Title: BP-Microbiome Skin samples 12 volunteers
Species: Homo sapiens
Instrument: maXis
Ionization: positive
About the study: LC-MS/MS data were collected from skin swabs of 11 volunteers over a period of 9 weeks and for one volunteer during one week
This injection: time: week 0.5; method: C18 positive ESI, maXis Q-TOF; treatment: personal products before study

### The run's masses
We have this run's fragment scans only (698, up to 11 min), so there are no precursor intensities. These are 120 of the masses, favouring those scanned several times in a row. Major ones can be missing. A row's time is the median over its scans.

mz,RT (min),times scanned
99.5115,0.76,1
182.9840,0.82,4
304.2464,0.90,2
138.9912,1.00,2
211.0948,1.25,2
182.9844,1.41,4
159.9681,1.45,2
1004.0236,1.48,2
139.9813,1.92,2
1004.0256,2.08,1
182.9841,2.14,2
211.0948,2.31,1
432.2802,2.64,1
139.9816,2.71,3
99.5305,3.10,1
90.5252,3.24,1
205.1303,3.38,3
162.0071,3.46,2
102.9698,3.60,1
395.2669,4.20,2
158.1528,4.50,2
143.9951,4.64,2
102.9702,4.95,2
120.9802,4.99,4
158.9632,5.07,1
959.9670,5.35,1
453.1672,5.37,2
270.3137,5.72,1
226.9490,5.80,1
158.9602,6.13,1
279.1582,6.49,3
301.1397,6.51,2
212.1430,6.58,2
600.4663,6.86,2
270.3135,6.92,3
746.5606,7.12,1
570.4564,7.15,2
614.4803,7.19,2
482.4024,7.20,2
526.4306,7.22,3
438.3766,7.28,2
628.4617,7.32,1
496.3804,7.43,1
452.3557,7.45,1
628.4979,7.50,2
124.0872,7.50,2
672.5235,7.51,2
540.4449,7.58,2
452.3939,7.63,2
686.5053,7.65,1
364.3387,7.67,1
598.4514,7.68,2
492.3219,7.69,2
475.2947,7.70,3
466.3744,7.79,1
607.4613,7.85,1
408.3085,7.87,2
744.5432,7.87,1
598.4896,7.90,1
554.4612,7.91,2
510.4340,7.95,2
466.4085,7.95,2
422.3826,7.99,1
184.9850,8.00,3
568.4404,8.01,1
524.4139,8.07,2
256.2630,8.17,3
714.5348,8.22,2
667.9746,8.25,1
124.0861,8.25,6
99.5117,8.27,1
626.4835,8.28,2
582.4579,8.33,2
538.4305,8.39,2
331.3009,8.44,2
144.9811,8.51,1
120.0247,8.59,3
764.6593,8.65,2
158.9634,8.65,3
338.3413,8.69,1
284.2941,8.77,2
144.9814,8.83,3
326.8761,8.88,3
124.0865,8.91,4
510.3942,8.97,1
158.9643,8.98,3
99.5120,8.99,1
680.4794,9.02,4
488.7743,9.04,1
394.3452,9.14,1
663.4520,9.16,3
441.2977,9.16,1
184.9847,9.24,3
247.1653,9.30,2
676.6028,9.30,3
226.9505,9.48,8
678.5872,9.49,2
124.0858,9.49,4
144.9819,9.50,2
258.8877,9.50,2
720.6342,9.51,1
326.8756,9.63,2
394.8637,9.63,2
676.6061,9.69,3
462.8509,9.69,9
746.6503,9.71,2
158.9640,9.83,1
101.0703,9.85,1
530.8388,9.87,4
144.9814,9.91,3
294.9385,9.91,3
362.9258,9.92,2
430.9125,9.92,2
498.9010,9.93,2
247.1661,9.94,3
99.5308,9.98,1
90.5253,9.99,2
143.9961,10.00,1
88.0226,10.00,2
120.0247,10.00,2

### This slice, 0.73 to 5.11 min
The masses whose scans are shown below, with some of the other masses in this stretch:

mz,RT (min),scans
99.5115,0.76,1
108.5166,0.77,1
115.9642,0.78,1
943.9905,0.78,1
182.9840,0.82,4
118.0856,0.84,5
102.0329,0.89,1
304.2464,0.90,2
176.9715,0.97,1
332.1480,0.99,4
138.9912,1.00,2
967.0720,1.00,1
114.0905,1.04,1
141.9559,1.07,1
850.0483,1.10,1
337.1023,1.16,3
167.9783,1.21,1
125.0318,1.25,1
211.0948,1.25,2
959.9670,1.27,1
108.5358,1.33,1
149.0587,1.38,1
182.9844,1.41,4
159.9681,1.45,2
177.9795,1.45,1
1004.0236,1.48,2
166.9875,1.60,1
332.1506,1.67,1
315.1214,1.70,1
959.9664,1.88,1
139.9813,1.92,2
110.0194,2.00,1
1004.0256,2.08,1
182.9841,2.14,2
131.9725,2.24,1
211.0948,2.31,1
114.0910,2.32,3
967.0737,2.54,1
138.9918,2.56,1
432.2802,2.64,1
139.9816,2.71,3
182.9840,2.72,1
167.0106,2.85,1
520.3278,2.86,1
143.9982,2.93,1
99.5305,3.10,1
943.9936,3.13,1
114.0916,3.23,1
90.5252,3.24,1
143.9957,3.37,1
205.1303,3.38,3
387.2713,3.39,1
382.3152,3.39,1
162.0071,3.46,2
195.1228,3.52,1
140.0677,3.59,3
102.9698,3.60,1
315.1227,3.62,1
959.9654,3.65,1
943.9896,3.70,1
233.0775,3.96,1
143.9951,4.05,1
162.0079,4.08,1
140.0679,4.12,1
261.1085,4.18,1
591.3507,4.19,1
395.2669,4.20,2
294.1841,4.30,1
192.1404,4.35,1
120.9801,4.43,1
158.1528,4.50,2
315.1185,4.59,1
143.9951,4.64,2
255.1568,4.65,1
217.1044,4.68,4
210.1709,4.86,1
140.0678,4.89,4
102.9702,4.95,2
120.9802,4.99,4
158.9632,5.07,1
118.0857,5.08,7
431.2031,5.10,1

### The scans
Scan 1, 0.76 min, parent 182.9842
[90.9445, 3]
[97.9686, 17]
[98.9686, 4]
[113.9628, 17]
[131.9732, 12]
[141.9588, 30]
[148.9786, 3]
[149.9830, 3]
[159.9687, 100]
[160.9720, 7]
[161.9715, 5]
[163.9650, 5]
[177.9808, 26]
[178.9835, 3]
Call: Likely inorganic or metal-containing ion.

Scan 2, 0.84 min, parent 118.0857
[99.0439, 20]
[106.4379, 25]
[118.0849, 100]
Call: Ion formula probably C5H12NO2+. A better scan would help confirm this.

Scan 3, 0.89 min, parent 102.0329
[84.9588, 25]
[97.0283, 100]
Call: Ion formula probably C7H4N+. Possibly formed in the source. Much of the strong signal is not assigned to this ion.

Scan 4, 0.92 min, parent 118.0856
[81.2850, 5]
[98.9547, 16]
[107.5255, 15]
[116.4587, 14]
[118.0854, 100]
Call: Composition C5H12NO2+; not identified further. A better scan would help confirm this.

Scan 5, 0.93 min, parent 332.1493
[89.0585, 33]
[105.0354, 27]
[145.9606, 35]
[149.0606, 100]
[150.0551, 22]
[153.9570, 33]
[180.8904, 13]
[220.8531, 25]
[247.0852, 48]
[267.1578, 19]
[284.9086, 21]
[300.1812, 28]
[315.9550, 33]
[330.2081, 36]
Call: Ion formula probably C18H22NO5+. Much of the strong signal is not assigned to this ion.

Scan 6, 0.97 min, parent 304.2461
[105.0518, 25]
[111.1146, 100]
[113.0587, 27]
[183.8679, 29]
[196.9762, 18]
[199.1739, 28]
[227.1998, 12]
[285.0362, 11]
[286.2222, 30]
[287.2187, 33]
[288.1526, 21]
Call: Ion formula probably C16H34NO4+. A better scan would help confirm this. Much of the strong signal is not assigned to this ion.

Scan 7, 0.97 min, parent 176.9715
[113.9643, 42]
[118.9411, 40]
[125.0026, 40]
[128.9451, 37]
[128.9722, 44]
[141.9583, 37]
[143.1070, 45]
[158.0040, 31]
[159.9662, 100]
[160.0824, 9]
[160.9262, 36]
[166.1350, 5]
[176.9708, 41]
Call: Ion formula probably CH7O6P2+. A better scan would help confirm this. Much of the strong signal is not assigned to this ion.

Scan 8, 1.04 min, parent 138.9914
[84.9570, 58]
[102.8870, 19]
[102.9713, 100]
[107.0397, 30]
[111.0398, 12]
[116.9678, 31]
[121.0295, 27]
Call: Likely inorganic or metal-containing ion.

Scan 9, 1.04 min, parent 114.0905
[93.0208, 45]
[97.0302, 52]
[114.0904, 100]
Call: Composition C6H12NO+; not identified further. A better scan would help confirm this.

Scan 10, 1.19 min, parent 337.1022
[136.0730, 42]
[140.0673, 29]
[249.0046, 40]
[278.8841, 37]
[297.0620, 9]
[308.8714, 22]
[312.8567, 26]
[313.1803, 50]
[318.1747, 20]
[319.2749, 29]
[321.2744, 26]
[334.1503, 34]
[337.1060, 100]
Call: Ion formula probably C18H18NaO5+. This ion alone may not settle the call. Much of the strong signal is not assigned to this ion.

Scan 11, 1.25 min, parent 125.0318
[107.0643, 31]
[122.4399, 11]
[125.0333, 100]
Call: Ion formula probably C3H6N2NaO2+. This ion alone may not settle the call.

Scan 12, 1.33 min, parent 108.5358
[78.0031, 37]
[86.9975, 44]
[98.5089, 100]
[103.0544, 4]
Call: Likely inorganic or metal-containing ion. A better scan would help confirm this.

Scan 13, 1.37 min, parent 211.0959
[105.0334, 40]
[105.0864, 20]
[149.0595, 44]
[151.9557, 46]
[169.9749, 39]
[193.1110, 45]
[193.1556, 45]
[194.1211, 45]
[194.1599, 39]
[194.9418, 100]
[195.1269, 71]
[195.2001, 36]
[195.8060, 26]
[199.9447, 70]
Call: Composition C11H15O4+; not identified further. A better scan would help confirm this. Much of the strong signal is not assigned to this ion.

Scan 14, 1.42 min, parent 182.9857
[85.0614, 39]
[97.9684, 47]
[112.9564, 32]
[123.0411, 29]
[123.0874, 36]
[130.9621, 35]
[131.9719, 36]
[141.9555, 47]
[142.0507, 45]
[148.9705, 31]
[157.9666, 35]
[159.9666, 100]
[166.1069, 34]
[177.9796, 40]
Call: Likely inorganic or metal-containing ion. A better scan would help confirm this.

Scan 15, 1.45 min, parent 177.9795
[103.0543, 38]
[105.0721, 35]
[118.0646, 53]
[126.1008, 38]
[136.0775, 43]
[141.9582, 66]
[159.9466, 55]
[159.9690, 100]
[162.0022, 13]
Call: Ion formula probably C4H4NO5S+. This ion alone may not settle the call. Much of the strong signal is not assigned to this ion.

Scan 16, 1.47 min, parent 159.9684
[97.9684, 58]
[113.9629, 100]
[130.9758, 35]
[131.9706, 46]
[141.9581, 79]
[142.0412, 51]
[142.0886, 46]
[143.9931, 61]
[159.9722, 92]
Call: Likely inorganic or metal-containing ion.

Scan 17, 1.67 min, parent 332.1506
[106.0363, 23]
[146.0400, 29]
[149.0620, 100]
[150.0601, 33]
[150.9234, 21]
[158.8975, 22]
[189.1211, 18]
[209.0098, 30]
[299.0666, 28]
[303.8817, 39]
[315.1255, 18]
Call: Ion formula probably C18H22NO5+. A better scan would help confirm this. Much of the strong signal is not assigned to this ion.

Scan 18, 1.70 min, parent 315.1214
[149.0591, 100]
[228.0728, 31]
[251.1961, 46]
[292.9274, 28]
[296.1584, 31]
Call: Ion formula probably C18H19O5+. This ion alone may not settle the call. Much of the strong signal is not assigned to this ion.

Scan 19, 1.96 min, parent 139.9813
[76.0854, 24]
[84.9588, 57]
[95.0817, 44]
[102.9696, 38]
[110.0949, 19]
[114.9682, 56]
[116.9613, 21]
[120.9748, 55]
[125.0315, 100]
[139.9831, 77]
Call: Likely inorganic or metal-containing ion. A better scan would help confirm this.

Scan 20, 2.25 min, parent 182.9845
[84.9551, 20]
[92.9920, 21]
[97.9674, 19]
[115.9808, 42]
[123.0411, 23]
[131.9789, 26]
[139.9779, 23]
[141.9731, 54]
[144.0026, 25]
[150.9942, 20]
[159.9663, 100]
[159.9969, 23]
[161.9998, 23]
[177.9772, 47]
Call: Likely inorganic or metal-containing ion. A better scan would help confirm this.

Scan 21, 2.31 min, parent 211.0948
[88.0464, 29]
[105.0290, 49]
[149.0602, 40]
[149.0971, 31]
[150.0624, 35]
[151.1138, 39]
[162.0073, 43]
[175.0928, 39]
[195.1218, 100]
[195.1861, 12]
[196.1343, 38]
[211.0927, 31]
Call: Ion formula probably C9H16NaO4+. This spectrum alone may not be enough to confirm it. Much of the strong signal is not assigned to this ion.

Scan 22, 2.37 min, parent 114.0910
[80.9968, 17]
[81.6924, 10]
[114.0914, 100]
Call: Composition C6H12NO+; not identified further. A better scan would help confirm this.

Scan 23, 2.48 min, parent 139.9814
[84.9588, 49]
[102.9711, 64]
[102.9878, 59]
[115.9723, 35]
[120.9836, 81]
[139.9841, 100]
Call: Likely inorganic or metal-containing ion. A better scan would help confirm this.

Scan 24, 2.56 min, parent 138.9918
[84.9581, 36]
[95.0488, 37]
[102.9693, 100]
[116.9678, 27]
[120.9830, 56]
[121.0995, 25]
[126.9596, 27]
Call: Likely calcium adduct ion: CaCH7O5+.

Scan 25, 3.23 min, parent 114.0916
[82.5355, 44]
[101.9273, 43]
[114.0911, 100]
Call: Ion formula probably C6H12NO+. A better scan would help confirm this.

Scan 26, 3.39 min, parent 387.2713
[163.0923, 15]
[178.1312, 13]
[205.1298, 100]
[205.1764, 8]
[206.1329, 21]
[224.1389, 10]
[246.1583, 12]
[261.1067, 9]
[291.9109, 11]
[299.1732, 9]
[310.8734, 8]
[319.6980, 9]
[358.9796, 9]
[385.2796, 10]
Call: Composition C20H36N4NaO2+; not identified further. A better scan would help confirm this.
Peaks:
178.1312: C8H17N3Na+
205.1298: C10H18N2NaO+
299.1732: C16H24N2NaO2+ loss of C4H12N2

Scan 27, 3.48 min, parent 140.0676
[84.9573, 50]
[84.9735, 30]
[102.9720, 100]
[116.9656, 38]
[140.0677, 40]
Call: Ion formula probably C5H11NNaO2+. This ion alone may not settle the call. Much of the strong signal is not assigned to this ion.

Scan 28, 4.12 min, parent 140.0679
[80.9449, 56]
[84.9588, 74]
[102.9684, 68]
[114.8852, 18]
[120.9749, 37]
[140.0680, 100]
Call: Ion formula probably C5H11NNaO2+. This ion alone may not settle the call. Much of the strong signal is not assigned to this ion.

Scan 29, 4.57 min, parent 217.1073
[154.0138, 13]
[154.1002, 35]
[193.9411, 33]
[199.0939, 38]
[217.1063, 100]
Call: Ion formula probably C10H17O5+. This ion alone may not settle the call.

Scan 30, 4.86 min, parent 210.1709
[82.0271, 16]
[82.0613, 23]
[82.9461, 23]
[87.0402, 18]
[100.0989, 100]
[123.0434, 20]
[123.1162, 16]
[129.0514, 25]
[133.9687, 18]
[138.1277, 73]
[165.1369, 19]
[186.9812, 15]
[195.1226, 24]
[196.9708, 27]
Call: Formula: undetermined. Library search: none.

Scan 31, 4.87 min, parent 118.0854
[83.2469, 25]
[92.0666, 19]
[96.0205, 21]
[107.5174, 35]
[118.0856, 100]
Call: Ion formula probably C5H12NO2+. A better scan would help confirm this.

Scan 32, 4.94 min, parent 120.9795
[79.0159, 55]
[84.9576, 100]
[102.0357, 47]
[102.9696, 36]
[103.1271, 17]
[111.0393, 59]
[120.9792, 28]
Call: Neutral losses: H2O to 102.9696, 2 H2O to 84.9576. Formula: undetermined. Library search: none.

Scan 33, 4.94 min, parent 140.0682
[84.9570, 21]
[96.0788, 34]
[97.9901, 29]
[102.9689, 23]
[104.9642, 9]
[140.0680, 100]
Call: Ion formula probably C5H11NNaO2+.

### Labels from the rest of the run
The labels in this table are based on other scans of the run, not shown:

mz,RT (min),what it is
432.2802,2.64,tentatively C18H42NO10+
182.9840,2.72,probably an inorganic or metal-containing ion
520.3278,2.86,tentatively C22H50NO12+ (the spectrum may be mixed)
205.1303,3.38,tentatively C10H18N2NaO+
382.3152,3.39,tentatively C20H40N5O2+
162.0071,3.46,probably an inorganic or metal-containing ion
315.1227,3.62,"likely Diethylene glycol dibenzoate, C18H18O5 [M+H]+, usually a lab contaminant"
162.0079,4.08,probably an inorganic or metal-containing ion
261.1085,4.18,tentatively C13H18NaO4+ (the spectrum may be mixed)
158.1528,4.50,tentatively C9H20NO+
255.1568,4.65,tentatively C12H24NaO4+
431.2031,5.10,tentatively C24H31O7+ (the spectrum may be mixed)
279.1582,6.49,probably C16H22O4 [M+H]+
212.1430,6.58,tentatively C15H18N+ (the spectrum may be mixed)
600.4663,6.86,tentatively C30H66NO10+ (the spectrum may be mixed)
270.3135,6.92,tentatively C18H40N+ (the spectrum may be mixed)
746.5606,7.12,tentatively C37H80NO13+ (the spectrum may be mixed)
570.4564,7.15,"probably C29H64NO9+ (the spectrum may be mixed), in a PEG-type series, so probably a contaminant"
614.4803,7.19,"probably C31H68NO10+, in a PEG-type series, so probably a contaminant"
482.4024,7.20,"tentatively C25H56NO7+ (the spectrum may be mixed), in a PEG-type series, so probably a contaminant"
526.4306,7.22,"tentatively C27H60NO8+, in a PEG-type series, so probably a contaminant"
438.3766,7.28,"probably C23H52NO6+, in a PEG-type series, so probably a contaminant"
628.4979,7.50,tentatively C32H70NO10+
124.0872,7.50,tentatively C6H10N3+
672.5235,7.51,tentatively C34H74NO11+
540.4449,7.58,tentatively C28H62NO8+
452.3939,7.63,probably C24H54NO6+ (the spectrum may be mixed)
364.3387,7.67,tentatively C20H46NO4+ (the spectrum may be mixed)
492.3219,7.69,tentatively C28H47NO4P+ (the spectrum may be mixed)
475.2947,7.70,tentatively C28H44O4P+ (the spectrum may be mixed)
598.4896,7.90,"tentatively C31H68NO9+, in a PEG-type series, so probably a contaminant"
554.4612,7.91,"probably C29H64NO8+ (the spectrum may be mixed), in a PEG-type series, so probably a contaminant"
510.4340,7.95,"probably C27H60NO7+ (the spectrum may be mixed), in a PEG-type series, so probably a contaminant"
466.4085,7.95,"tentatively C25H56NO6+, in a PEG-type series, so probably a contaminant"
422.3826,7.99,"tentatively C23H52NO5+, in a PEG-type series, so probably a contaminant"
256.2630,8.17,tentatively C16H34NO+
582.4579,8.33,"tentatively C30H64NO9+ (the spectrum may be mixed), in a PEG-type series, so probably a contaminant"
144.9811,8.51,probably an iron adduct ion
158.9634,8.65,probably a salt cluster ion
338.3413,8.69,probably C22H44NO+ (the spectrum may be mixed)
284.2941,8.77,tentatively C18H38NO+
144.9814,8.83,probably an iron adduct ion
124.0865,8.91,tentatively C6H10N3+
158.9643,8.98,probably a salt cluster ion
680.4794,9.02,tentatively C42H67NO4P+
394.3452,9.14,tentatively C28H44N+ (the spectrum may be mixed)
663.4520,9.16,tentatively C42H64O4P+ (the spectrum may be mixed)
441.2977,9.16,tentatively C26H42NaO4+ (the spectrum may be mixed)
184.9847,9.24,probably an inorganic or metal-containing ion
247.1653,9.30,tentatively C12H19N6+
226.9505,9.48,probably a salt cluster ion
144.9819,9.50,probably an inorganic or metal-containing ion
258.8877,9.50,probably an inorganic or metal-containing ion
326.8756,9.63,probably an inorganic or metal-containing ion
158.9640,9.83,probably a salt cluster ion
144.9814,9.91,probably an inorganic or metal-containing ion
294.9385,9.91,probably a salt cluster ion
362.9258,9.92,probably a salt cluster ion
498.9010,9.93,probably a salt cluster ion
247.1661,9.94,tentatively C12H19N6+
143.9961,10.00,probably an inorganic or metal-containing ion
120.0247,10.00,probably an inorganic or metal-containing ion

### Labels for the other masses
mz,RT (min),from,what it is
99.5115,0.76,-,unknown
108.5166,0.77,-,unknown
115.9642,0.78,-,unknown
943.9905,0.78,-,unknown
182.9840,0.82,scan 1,probably an inorganic or metal-containing ion
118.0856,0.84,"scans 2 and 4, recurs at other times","tentatively C5H12NO2+ (perhaps background, or a peak's tail)"
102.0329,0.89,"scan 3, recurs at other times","tentatively C7H4N+ (the spectrum may be mixed) (perhaps background, or a peak's tail)"
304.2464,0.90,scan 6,tentatively C16H34NO4+ (the spectrum may be mixed)
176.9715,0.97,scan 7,tentatively CH7O6P2+ (the spectrum may be mixed)
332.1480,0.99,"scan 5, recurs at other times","tentatively C18H22NO5+ (the spectrum may be mixed) (perhaps background, or a peak's tail)"
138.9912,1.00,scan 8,probably an inorganic or metal-containing ion
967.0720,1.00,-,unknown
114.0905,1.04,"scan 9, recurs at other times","probably C6H12NO+ (perhaps background, or a peak's tail)"
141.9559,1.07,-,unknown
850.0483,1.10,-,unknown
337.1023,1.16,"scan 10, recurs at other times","tentatively C18H18NaO5+ (the spectrum may be mixed) (perhaps background, or a peak's tail)"
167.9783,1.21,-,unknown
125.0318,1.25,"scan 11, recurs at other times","tentatively C3H6N2NaO2+ (perhaps background, or a peak's tail)"
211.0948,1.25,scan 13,probably C11H15O4+ (the spectrum may be mixed)
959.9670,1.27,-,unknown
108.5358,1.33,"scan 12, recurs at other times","probably an inorganic or metal-containing ion (perhaps background, or a peak's tail)"
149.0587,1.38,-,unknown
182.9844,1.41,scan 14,probably an inorganic or metal-containing ion
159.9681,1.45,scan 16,probably an inorganic or metal-containing ion
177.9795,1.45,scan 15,tentatively C4H4NO5S+ (the spectrum may be mixed)
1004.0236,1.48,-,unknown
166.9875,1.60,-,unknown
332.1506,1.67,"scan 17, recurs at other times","tentatively C18H22NO5+ (the spectrum may be mixed) (perhaps background, or a peak's tail)"
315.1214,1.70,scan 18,tentatively C18H19O5+ (the spectrum may be mixed)
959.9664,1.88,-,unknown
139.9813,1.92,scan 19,probably an inorganic or metal-containing ion
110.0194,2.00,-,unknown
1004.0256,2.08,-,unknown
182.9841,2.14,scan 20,probably an inorganic or metal-containing ion
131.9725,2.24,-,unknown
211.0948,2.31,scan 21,tentatively C9H16NaO4+ (the spectrum may be mixed)
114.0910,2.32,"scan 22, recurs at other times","probably C6H12NO+ (perhaps background, or a peak's tail)"
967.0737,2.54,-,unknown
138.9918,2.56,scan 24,probably a calcium adduct ion
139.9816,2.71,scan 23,probably an inorganic or metal-containing ion
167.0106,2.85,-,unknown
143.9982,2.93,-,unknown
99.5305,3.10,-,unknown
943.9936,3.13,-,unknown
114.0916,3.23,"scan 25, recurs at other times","tentatively C6H12NO+ (perhaps background, or a peak's tail)"
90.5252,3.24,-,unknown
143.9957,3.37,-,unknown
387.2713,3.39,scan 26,probably C20H36N4NaO2+
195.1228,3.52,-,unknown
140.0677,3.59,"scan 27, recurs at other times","tentatively C5H11NNaO2+ (the spectrum may be mixed) (perhaps background, or a peak's tail)"
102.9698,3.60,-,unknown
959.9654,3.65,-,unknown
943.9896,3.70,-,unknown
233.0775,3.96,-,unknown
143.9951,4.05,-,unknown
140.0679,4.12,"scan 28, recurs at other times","tentatively C5H11NNaO2+ (the spectrum may be mixed) (perhaps background, or a peak's tail)"
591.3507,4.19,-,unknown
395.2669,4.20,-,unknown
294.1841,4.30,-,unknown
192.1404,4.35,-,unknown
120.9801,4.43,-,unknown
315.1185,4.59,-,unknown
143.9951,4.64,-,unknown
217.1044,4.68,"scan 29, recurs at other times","tentatively C10H17O5+ (perhaps background, or a peak's tail)"
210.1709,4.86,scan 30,unknown
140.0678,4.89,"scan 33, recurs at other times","tentatively C5H11NNaO2+ (perhaps background, or a peak's tail)"
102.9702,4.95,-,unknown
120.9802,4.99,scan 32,unknown
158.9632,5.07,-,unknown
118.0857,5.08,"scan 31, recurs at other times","tentatively C5H12NO2+ (perhaps background, or a peak's tail)"
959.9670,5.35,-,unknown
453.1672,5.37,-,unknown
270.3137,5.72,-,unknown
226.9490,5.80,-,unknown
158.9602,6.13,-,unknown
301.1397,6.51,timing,probably [M+Na]+ of the molecule that gives 279.1582 (C16H22O4)
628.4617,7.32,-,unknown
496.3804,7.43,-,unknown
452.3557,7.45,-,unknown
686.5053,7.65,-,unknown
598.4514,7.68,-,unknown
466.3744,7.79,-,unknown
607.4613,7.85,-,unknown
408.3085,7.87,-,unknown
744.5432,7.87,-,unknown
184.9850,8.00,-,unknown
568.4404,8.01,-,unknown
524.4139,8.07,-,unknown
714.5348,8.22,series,"probably an ethoxylated polymer, one of a series with steps of C2H4O"
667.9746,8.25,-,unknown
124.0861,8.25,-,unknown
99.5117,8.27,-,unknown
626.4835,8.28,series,"probably an ethoxylated polymer, one of a series with steps of C2H4O"
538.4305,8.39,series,"probably an ethoxylated polymer, one of a series with steps of C2H4O"
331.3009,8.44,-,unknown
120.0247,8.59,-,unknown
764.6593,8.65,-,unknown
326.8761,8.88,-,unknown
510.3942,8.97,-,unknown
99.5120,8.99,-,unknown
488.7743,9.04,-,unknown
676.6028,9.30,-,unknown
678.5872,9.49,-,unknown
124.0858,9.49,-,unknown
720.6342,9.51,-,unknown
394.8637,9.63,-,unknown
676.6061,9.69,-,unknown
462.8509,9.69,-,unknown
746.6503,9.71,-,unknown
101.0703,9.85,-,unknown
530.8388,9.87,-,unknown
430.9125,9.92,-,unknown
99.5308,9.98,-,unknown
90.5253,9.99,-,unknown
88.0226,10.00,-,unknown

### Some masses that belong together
- At 6.49 min, 2 masses probably come from one molecule, C16H22O4: 279.1582 [M+H]+ and 301.1397 [M+Na]+.